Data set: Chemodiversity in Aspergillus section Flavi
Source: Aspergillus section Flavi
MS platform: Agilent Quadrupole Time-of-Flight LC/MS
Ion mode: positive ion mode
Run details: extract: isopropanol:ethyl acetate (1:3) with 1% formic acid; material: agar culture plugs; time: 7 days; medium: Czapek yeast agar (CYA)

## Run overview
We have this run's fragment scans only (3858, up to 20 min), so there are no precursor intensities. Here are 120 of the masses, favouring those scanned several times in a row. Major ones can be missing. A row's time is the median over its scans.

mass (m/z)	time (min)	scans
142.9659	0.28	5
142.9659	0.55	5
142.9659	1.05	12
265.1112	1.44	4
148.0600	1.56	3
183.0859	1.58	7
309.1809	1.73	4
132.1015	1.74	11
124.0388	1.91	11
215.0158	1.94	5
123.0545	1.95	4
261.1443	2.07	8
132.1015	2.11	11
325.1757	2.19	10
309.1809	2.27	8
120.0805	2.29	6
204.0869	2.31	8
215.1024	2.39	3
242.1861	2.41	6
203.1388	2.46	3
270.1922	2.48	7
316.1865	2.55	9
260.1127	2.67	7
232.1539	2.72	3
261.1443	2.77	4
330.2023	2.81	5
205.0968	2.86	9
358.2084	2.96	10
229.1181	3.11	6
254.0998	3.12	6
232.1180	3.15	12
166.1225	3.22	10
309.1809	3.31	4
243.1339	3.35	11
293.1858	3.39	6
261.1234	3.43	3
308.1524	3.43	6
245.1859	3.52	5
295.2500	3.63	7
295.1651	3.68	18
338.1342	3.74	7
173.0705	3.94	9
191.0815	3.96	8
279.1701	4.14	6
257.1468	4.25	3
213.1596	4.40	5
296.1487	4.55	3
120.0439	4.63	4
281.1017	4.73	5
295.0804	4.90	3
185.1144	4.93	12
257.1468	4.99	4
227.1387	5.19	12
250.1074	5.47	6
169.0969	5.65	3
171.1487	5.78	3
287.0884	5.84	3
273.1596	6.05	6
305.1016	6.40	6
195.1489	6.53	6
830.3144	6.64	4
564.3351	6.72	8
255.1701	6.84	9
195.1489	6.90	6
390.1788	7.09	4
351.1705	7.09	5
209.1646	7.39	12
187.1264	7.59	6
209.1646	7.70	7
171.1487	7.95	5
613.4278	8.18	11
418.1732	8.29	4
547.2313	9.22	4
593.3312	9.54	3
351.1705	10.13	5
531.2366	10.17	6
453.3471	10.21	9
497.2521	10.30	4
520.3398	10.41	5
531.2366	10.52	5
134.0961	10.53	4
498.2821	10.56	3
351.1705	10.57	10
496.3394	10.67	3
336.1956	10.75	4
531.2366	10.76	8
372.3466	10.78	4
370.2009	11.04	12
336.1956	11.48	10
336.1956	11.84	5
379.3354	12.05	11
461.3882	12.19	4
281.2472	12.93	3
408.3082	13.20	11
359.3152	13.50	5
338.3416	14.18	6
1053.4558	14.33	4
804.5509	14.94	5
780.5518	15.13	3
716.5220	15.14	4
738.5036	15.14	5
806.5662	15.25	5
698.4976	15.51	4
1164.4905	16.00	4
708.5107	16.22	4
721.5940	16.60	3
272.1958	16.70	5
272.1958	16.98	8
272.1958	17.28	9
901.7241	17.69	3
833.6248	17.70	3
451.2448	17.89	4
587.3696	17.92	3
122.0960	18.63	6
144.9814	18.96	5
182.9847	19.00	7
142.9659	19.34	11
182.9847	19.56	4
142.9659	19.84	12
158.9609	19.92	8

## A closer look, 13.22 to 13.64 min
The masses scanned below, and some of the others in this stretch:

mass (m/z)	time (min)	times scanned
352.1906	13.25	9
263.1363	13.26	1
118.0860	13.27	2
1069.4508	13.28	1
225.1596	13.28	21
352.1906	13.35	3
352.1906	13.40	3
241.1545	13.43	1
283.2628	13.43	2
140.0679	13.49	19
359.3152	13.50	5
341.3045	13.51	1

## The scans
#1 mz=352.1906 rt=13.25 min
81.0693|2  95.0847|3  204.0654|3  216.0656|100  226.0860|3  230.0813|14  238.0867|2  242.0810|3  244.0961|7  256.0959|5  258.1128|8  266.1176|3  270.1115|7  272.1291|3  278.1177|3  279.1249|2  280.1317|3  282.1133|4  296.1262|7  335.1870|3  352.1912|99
The ion is C22H26NO3+.
Annotated peaks:
  352.1912 precursor
  296.1262 C18H18NO3+
  282.1133 C17H16NO3+
  270.1115 C16H16NO3+
  258.1128 C15H16NO3+
  256.0959 C15H14NO3+
  244.0961 C14H14NO3+
  230.0813 C13H12NO3+
  216.0656 C12H10NO3+

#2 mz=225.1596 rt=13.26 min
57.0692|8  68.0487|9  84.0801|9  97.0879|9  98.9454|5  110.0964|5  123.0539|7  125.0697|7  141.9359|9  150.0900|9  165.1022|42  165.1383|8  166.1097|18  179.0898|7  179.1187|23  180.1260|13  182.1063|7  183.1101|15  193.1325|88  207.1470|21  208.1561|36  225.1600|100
The ion is C12H21N2O2+.
Annotated peaks:
  225.1600 precursor
  208.1561 C12H20N2O+•
  193.1325 C11H17N2O+
  180.1260 C10H16N2O+•
  166.1097 C9H14N2O+•
  165.1383 C10H17N2+
  165.1022 C9H13N2O+
  150.0900 C9H12NO+
  125.0697 C6H9N2O+
  110.0964 C7H12N+
  84.0801 C5H10N+
  68.0487 C4H6N+
  57.0692 C4H9+

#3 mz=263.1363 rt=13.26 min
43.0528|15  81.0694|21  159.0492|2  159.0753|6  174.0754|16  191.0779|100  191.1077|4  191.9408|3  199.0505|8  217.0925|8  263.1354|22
Best ion formula, uncertain: C12H20N2NaO3+.
Possible structures for C12H20N2O3 [M+Na]+ (probability):
  10% CCC(C)(O)c1cnc(CC(C)C)c(=O)n1O
  90% other
Annotated peaks:
  263.1354 precursor
  191.0779 C8H12N2NaO2+
  174.0754 C8H11N2NaO+•
  159.0753 C6H11N2O3+
  81.0694 C6H9+

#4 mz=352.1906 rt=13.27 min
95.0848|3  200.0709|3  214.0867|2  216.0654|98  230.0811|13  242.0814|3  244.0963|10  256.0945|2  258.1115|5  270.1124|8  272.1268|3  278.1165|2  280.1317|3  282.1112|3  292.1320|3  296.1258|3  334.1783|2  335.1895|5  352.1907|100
The ion is C22H26NO3+.
Annotated peaks:
  352.1907 precursor
  270.1124 C16H16NO3+
  258.1115 C15H16NO3+
  244.0963 C14H14NO3+
  230.0811 C13H12NO3+
  216.0654 C12H10NO3+

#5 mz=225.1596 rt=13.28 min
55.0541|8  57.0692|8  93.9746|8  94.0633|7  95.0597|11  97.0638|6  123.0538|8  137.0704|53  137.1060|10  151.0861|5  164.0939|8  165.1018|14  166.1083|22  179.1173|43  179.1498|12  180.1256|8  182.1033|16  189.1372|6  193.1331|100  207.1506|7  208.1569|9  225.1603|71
The ion is C12H21N2O2+. Likely class: Diazines.
Annotated peaks:
  225.1603 precursor
  193.1331 C11H17N2O+
  189.1372 C12H17N2+
  179.1173 C10H15N2O+
  165.1018 C9H13N2O+
  151.0861 C8H11N2O+
  137.1060 C8H13N2+
  137.0704 C7H9N2O+
  97.0638 C6H9O+
  95.0597 C5H7N2+
  57.0692 C4H9+
  55.0541 C4H7+

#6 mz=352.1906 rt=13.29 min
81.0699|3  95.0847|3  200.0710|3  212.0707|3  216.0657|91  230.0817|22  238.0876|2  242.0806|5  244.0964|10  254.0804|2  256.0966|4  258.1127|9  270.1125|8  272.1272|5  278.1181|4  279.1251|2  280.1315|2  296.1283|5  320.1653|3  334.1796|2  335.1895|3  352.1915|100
The ion is C22H26NO3+.
Annotated peaks:
  352.1915 precursor
  296.1283 C18H18NO3+
  278.1181 C18H16NO2+
  272.1272 C16H18NO3+
  270.1125 C16H16NO3+
  258.1127 C15H16NO3+
  256.0966 C15H14NO3+
  244.0964 C14H14NO3+
  242.0806 C14H12NO3+
  230.0817 C13H12NO3+
  216.0657 C12H10NO3+

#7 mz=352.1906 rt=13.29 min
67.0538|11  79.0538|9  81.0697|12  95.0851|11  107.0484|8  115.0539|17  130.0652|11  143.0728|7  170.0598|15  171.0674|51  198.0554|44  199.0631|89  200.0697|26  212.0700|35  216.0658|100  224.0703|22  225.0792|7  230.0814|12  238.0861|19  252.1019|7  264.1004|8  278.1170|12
Best ion formula, uncertain: C22H26NO3+.
Annotated peaks:
  278.1170 C18H16NO2+
  264.1004 C17H14NO2+
  252.1019 C16H14NO2+
  238.0861 C15H12NO2+
  230.0814 C13H12NO3+
  224.0703 C14H10NO2+
  216.0658 C12H10NO3+
  212.0700 C13H10NO2+
  200.0697 C12H10NO2+
  199.0631 C12H9NO2+•
  198.0554 C12H8NO2+
  171.0674 C11H9NO+•
  170.0598 C11H8NO+
  130.0652 C9H8N+
  115.0539 C9H7+
  107.0484 C7H7O+
  95.0851 C7H11+
  81.0697 C6H9+
  79.0538 C6H7+
  67.0538 C5H7+

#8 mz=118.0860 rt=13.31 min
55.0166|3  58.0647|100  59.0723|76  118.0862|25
The ion is C5H12NO2+.
Annotated peaks:
  118.0862 precursor
  58.0647 C3H8N+

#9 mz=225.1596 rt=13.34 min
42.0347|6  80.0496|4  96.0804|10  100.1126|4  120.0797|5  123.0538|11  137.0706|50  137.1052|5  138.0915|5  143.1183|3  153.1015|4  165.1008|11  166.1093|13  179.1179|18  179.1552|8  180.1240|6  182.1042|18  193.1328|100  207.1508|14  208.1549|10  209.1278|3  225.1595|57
The ion is C12H21N2O2+.
Annotated peaks:
  225.1595 precursor
  193.1328 C11H17N2O+
  182.1042 C9H14N2O2+•
  179.1179 C10H15N2O+
  166.1093 C9H14N2O+•
  165.1008 C9H13N2O+
  138.0915 C8H12NO+
  137.0706 C7H9N2O+
  120.0797 C8H10N+
  96.0804 C6H10N+
  42.0347 C2H4N+

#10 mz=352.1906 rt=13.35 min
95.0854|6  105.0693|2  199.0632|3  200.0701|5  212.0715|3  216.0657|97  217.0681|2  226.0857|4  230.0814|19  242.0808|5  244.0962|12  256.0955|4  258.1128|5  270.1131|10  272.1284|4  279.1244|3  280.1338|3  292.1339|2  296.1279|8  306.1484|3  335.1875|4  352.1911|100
The ion is C22H26NO3+.
Annotated peaks:
  352.1911 precursor
  296.1279 C18H18NO3+
  272.1284 C16H18NO3+
  270.1131 C16H16NO3+
  258.1128 C15H16NO3+
  256.0955 C15H14NO3+
  244.0962 C14H14NO3+
  242.0808 C14H12NO3+
  230.0814 C13H12NO3+
  216.0657 C12H10NO3+
  200.0701 C12H10NO2+
  95.0854 C7H11+

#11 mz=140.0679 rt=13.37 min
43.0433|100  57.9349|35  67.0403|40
Best ion formula, uncertain: C5H11NNaO2+. A better scan would help confirm this. Some main peaks are unassigned, so the spectrum may be mixed.

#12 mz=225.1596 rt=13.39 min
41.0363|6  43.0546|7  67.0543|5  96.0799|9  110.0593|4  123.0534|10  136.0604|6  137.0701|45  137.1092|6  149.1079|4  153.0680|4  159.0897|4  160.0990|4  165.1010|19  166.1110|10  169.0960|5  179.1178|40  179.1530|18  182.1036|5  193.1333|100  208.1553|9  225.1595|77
The ion is C12H21N2O2+.
Annotated peaks:
  225.1595 precursor
  193.1333 C11H17N2O+
  179.1530 C11H19N2+
  179.1178 C10H15N2O+
  169.0960 C8H13N2O2+
  165.1010 C9H13N2O+
  149.1079 C9H13N2+
  137.0701 C7H9N2O+
  110.0593 C6H8NO+
  96.0799 C6H10N+
  67.0543 C5H7+
  43.0546 C3H7+

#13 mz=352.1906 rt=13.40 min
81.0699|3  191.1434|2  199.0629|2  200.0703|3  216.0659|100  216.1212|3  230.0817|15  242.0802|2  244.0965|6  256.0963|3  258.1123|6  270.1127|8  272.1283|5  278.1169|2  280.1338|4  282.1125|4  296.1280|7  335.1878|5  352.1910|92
The ion is C22H26NO3+.
Annotated peaks:
  352.1910 precursor
  296.1280 C18H18NO3+
  272.1283 C16H18NO3+
  270.1127 C16H16NO3+
  258.1123 C15H16NO3+
  244.0965 C14H14NO3+
  230.0817 C13H12NO3+
  216.0659 C12H10NO3+

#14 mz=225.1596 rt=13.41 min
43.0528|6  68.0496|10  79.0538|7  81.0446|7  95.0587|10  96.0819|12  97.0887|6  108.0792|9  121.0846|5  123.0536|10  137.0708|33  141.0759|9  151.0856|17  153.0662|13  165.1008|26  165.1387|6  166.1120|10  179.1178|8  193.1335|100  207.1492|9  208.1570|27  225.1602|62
The ion is C12H21N2O2+.
Annotated peaks:
  225.1602 precursor
  208.1570 C12H20N2O+•
  207.1492 C12H19N2O+
  193.1335 C11H17N2O+
  179.1178 C10H15N2O+
  165.1387 C10H17N2+
  165.1008 C9H13N2O+
  153.0662 C7H9N2O2+
  151.0856 C8H11N2O+
  137.0708 C7H9N2O+
  81.0446 C4H5N2+
  79.0538 C6H7+
  68.0496 C4H6N+

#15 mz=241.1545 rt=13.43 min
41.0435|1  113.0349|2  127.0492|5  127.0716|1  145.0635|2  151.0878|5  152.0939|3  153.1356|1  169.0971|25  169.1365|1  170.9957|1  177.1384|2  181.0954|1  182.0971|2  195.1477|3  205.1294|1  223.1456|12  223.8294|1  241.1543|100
Ion C12H21N2O3+, likely [M+H]+ of C12H20N2O3; structure open.
Possible structures for C12H20N2O3 [M+H]+ (probability):
  29% CC(C)Cc1ncc(C(O)C(C)C)[n+]([O-])c1O
  14% CCC(C)(O)c1cnc(CC(C)C)c(=O)n1O
  57% other
Annotated peaks:
  241.1543 precursor
  195.1477 C11H19N2O+
  177.1384 C11H17N2+
  169.0971 C8H13N2O2+
  152.0939 C8H12N2O+•
  145.0635 C10H9O+
  127.0492 C5H7N2O2+
  113.0349 C4H5N2O2+

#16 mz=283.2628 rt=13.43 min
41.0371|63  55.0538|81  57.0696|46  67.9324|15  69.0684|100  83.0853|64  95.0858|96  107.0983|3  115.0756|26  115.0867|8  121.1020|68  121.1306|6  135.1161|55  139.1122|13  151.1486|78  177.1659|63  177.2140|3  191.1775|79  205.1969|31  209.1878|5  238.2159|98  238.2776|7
The ion is C18H35O2+.

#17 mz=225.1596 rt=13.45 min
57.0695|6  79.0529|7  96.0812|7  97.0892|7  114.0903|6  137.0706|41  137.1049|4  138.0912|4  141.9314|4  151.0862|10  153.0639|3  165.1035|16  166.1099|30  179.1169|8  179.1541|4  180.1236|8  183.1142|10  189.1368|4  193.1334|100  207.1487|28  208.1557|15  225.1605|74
The ion is C12H21N2O2+.
Annotated peaks:
  225.1605 precursor
  208.1557 C12H20N2O+•
  207.1487 C12H19N2O+
  193.1334 C11H17N2O+
  179.1541 C11H19N2+
  179.1169 C10H15N2O+
  166.1099 C9H14N2O+•
  151.0862 C8H11N2O+
  137.0706 C7H9N2O+
  114.0903 C6H12NO+
  96.0812 C6H10N+
  57.0695 C4H9+

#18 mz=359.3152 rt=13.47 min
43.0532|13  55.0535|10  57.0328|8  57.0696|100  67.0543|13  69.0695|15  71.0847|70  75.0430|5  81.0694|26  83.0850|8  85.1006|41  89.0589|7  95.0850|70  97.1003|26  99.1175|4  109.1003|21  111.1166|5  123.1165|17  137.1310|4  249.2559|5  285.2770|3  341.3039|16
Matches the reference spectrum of MG 18:0: C21H42O4, ion [M+H]+.
Annotated peaks:
  341.3039 C21H41O3+
  123.1165 C9H15+
  111.1166 C8H15+
  109.1003 C8H13+
  99.1175 C7H15+
  97.1003 C7H13+
  95.0850 C7H11+
  85.1006 C6H13+
  83.0850 C6H11+
  81.0694 C6H9+
  75.0430 C3H7O2+
  71.0847 C5H11+
  69.0695 C5H9+
  67.0543 C5H7+
  57.0696 C4H9+
  57.0328 C3H5O+
  55.0535 C4H7+

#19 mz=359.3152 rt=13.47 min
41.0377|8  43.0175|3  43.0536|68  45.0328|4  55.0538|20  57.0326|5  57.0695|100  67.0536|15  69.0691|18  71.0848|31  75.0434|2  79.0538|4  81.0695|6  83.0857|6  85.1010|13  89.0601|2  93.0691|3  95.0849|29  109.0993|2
Ion C21H43O4+, likely [M+H]+ of C21H42O4; structure open.
Annotated peaks:
  95.0849 C7H11+
  85.1010 C6H13+
  83.0857 C6H11+
  81.0695 C6H9+
  79.0538 C6H7+
  71.0848 C5H11+
  69.0691 C5H9+
  67.0536 C5H7+
  57.0695 C4H9+
  57.0326 C3H5O+
  55.0538 C4H7+
  43.0536 C3H7+
  41.0377 C3H5+

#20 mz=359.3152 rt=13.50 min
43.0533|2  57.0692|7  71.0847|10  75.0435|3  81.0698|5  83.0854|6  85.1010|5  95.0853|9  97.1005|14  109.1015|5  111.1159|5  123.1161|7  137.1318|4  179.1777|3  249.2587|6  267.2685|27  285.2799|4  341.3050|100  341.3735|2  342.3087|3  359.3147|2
C21H42O4, [M+H]+: MG 18:0 or an isomer (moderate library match).
Annotated peaks:
  359.3147 precursor
  341.3050 C21H41O3+
  285.2799 C18H37O2+
  267.2685 C18H35O+
  137.1318 C10H17+
  123.1161 C9H15+
  111.1159 C8H15+
  109.1015 C8H13+
  97.1005 C7H13+
  95.0853 C7H11+
  85.1010 C6H13+
  83.0854 C6H11+
  81.0698 C6H9+
  75.0435 C3H7O2+
  71.0847 C5H11+
  57.0692 C4H9+

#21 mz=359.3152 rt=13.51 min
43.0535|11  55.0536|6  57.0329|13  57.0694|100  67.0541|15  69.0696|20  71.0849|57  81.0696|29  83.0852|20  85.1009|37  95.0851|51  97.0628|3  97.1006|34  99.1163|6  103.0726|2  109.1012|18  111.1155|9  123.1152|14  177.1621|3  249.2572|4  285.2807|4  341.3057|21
MG 18:0, C21H42O4, [M+H]+ (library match).
Annotated peaks:
  341.3057 C21H41O3+
  111.1155 C8H15+
  109.1012 C8H13+
  99.1163 C7H15+
  97.1006 C7H13+
  95.0851 C7H11+
  85.1009 C6H13+
  83.0852 C6H11+
  81.0696 C6H9+
  71.0849 C5H11+
  69.0696 C5H9+
  67.0541 C5H7+
  57.0694 C4H9+
  57.0329 C3H5O+
  55.0536 C4H7+

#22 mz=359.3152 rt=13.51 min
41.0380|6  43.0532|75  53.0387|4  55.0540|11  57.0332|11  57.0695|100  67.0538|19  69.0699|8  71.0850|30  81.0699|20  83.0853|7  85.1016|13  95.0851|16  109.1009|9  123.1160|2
Ion C21H43O4+, likely [M+H]+ of C21H42O4; structure open. Likely class: Glycerolipids.
Annotated peaks:
  109.1009 C8H13+
  95.0851 C7H11+
  85.1016 C6H13+
  83.0853 C6H11+
  81.0699 C6H9+
  71.0850 C5H11+
  69.0699 C5H9+
  67.0538 C5H7+
  57.0695 C4H9+
  57.0332 C3H5O+
  55.0540 C4H7+
  53.0387 C4H5+
  43.0532 C3H7+
  41.0380 C3H5+

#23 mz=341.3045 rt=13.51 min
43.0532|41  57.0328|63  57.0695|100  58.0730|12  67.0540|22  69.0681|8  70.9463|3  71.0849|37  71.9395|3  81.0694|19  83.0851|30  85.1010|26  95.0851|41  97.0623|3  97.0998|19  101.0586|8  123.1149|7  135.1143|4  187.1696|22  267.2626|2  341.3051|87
Appears at about the same time as scan 18, and the two masses fit one molecule, C21H42O4, as [M+H]+ there and [M+H-H2O]+ here. The ion is then C21H41O3+.
Annotated peaks:
  341.3051 precursor
  187.1696 C11H23O2+
  101.0586 C5H9O2+
  95.0851 C7H11+
  85.1010 C6H13+
  83.0851 C6H11+
  81.0694 C6H9+
  71.0849 C5H11+
  67.0540 C5H7+
  57.0695 C4H9+
  57.0328 C3H5O+
  43.0532 C3H7+

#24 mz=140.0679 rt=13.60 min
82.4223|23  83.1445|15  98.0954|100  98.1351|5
Best ion formula, uncertain: C5H11NNaO2+. A better scan would help confirm this. Some main peaks are unassigned, so the spectrum may be mixed.

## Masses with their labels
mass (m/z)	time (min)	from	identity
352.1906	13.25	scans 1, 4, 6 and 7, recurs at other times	C22H26NO3+ (perhaps background, or a peak's tail)
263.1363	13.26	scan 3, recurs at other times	tentatively C12H20N2NaO3+ (perhaps background, or a peak's tail)
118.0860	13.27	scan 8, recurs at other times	C5H12NO2+ (perhaps background, or a peak's tail)
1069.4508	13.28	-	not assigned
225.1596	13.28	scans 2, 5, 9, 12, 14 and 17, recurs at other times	C12H21N2O2+ (perhaps background, or a peak's tail)
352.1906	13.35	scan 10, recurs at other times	C22H26NO3+ (perhaps background, or a peak's tail)
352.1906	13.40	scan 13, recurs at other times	C22H26NO3+ (perhaps background, or a peak's tail)
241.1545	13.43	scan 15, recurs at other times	probably C12H20N2O3 [M+H]+ (perhaps background, or a peak's tail)
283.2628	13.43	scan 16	probably C18H35O2+
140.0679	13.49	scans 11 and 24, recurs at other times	tentatively C5H11NNaO2+ (the spectrum may be mixed) (perhaps background, or a peak's tail)
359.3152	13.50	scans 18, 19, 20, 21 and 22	putatively MG 18:0, C21H42O4 [M+H]+
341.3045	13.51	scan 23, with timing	probably [M+H-H2O]+ of the molecule that gives 359.3152 (putatively MG 18:0)

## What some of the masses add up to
- At 13.50 min, 2 masses probably come from one molecule, putatively MG 18:0 (C21H42O4): 359.3152 [M+H]+ and 341.3045 [M+H-H2O]+.